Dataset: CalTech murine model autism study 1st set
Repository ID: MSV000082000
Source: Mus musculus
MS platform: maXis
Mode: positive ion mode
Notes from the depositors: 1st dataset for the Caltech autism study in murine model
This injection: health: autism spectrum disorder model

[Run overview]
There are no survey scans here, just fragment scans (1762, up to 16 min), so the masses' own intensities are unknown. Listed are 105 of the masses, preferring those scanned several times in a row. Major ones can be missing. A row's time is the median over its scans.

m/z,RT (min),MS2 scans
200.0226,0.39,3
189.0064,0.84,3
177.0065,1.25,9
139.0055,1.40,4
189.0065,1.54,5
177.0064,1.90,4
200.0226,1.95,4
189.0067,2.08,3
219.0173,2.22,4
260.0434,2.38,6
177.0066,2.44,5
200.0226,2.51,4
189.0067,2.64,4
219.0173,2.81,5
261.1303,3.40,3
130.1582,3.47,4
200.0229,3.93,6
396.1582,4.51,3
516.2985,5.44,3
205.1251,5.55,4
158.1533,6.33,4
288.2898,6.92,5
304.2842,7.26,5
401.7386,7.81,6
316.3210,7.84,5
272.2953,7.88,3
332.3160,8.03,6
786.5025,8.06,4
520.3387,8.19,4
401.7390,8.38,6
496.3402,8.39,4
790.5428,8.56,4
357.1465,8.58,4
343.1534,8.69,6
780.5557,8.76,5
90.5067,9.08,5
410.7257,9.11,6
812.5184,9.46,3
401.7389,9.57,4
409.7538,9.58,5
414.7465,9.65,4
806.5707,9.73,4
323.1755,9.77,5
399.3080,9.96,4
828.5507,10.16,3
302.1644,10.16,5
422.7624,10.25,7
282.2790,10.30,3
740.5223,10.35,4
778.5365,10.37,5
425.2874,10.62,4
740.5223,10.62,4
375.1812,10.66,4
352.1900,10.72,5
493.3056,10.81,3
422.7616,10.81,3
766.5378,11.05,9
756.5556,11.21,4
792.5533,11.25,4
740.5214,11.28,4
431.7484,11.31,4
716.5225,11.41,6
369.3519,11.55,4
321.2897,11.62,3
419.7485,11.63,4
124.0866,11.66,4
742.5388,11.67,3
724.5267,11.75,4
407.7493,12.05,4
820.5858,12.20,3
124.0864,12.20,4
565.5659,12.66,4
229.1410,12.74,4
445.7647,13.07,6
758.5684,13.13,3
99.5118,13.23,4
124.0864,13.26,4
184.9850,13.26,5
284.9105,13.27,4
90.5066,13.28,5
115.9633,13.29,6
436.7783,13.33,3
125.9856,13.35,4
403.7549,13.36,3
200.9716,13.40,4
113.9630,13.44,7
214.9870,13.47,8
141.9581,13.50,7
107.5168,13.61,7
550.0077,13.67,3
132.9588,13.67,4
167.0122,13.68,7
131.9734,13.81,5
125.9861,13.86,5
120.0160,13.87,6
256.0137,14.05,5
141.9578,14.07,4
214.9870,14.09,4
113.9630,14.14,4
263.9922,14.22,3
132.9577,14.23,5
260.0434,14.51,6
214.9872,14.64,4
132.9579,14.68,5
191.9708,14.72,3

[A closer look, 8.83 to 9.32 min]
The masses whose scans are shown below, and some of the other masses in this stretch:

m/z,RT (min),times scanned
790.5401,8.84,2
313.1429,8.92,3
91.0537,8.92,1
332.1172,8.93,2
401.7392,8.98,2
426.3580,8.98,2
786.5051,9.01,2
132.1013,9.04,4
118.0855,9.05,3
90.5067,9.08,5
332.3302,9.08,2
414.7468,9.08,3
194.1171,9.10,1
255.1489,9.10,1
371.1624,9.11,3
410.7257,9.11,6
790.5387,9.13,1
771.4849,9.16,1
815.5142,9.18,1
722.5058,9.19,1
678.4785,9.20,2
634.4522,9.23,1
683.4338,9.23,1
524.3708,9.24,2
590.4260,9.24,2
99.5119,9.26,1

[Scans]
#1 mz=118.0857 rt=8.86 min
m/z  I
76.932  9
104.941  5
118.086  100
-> Tentative composition C5H12NO2+. A better scan would help confirm this.

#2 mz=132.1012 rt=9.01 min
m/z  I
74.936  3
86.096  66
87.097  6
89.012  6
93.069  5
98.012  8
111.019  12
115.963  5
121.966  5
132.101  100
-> [M+H]+ of C6H13NO2; a weak lead is Leucine, CC(C)CC(N)C(=O)O or something close to it. Class: Carboxylic acids and derivatives. A better scan would help confirm this.
Annotated peaks:
  86.096 = C5H12N+ (CH2O2 lost)
  132.101 = C6H14NO2+ (precursor)

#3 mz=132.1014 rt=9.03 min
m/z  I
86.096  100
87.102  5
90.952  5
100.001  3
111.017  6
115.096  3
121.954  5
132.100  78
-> [M+H]+ of C6H13NO2; a weak lead is Leucine, CC(C)CC(N)C(=O)O or something close to it. A better scan would help confirm this.
Annotated peaks:
  86.096 = C5H12N+ (CH2O2 lost)
  132.100 = C6H14NO2+ (precursor)

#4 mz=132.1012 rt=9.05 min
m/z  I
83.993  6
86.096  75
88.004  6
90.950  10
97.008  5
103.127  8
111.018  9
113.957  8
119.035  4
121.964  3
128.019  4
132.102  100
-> Ion C6H14NO2+, likely [M+H]+ of C6H13NO2; structure open. A better scan would help confirm this.
Annotated peaks:
  86.096 = C5H12N+ (CH2O2 lost)
  132.102 = C6H14NO2+ (precursor)
Possible structures for C6H13NO2 [M+H]+ (probability):
  Leucine, CC(C)CC(N)C(=O)O: 0.42
  Isoleucine, CCC(C)C(N)C(=O)O: 0.08
  other: 0.50

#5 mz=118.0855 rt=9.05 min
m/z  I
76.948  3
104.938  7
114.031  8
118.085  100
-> Tentative composition C5H12NO2+.

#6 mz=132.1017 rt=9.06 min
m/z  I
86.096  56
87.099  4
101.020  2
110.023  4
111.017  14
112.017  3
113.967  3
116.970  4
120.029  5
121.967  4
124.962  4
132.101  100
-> Ion C6H14NO2+, likely [M+H]+ of C6H13NO2; structure open. A better scan would help confirm this.
Annotated peaks:
  86.096 = C5H12N+ (CH2O2 lost)
  132.101 = C6H14NO2+ (precursor)
Possible structures for C6H13NO2 [M+H]+ (probability):
  Leucine, CC(C)CC(N)C(=O)O: 0.39
  Isoleucine, CCC(C)C(N)C(=O)O: 0.11
  other: 0.50

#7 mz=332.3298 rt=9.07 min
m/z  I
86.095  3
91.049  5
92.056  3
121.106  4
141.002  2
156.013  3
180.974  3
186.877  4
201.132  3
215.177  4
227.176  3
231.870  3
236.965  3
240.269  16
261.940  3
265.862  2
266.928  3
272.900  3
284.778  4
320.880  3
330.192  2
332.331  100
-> [M]+ of C23H42N; a weak lead is Benzyl-dimethyl-tetradecylammonium, CCCCCCCCCCCCCC[N+](C)(C)Cc1ccccc1 or something close to it.

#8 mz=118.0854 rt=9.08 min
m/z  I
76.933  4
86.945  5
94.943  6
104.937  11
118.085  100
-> Tentative composition C5H12NO2+.

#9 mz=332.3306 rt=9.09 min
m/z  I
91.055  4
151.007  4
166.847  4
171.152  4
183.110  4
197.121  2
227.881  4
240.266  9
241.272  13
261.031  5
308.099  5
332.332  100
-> Ion formula C23H42N+; adduct and structure open.

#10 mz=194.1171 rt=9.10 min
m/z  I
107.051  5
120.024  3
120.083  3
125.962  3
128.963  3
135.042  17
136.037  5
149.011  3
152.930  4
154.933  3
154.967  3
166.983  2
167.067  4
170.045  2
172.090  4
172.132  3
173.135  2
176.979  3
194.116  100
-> Tentative composition C11H16NO2+.

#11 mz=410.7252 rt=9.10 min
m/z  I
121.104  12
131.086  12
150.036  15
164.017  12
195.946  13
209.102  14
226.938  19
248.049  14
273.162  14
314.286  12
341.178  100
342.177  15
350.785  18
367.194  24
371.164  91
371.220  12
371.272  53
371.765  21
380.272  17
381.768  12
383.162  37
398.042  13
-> Formula: undetermined. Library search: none.

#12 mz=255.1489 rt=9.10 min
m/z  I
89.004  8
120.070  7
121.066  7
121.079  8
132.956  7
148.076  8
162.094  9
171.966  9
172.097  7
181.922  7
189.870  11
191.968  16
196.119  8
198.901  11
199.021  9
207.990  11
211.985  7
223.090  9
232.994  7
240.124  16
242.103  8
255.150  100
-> Tentative composition C16H19N2O+.

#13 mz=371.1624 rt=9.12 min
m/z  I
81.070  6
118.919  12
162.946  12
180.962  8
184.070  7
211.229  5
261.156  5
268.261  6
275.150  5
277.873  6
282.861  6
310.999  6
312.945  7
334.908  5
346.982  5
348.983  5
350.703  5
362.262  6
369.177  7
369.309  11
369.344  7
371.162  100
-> Formula: undetermined. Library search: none.

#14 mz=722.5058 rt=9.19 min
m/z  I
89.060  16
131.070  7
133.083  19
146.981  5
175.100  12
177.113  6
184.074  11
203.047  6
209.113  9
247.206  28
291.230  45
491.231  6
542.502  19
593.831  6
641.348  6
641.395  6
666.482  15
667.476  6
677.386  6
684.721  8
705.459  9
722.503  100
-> Tentative composition C37H72NO12+.

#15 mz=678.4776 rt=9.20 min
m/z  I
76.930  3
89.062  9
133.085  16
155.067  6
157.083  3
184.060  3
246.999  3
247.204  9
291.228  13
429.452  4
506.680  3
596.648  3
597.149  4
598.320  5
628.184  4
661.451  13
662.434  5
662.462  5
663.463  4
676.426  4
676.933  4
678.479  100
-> Tentative composition C35H68NO11+.

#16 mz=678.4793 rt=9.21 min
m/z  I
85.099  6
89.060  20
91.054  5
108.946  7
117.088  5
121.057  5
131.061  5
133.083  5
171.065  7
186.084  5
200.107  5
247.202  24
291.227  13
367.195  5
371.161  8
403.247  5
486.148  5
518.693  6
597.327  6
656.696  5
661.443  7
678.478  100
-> Tentative composition C35H68NO11+.

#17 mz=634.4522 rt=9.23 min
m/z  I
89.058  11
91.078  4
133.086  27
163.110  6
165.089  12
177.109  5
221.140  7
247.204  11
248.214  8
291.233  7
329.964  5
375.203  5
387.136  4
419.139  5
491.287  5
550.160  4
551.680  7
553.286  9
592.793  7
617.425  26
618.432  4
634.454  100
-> Ion formula C33H64NO10+; adduct and structure open.

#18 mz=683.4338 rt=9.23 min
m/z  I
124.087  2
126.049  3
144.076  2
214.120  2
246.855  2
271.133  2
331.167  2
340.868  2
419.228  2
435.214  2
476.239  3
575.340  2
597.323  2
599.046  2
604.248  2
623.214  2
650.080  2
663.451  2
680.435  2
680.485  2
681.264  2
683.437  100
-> Tentative composition C35H64NaO11+. This ion alone may not settle the call.

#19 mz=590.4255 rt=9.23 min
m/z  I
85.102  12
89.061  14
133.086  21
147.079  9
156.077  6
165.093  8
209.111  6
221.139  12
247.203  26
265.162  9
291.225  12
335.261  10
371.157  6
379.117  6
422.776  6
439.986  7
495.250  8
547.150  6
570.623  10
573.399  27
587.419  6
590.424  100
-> Tentative composition C31H60NO9+.

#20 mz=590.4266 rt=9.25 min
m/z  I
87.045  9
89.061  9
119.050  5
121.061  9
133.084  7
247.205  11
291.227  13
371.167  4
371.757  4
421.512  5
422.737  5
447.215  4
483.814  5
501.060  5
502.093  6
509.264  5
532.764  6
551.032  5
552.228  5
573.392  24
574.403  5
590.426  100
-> Ion C31H60NO9+, likely [M+NH4]+ of C31H56O9; structure open.

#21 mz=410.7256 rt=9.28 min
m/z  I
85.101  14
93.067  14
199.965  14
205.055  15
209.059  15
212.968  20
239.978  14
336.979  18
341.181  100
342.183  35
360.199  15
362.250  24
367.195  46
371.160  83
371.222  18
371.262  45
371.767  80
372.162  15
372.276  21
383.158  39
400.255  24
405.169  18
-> Formula: undetermined. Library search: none.

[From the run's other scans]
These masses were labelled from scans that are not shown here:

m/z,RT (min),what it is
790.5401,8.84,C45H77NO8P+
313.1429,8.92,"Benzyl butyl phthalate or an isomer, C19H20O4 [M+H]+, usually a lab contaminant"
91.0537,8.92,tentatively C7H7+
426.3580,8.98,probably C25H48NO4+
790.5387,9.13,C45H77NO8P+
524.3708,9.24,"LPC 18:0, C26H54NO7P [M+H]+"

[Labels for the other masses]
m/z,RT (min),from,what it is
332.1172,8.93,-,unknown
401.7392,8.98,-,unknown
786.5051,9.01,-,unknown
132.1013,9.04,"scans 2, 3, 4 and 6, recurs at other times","tentatively Leucine or an isomer, C6H13NO2 [M+H]+ (perhaps background, or a peak's tail)"
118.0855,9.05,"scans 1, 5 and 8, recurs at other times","tentatively C5H12NO2+ (perhaps background, or a peak's tail)"
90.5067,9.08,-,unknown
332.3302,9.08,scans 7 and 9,"tentatively Benzyl-dimethyl-tetradecylammonium or an isomer, C23H42N [M]+, usually a lab contaminant"
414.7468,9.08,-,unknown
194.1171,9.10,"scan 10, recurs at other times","tentatively C11H16NO2+ (perhaps background, or a peak's tail)"
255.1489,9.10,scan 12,tentatively C16H19N2O+
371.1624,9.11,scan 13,unknown
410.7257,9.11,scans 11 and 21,unknown
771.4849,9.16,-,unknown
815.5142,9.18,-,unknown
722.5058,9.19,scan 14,tentatively C37H72NO12+
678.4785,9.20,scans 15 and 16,tentatively C35H68NO11+
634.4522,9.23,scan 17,probably C33H64NO10+
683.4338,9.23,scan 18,tentatively C35H64NaO11+
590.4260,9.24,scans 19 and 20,probably C31H56O9 [M+NH4]+
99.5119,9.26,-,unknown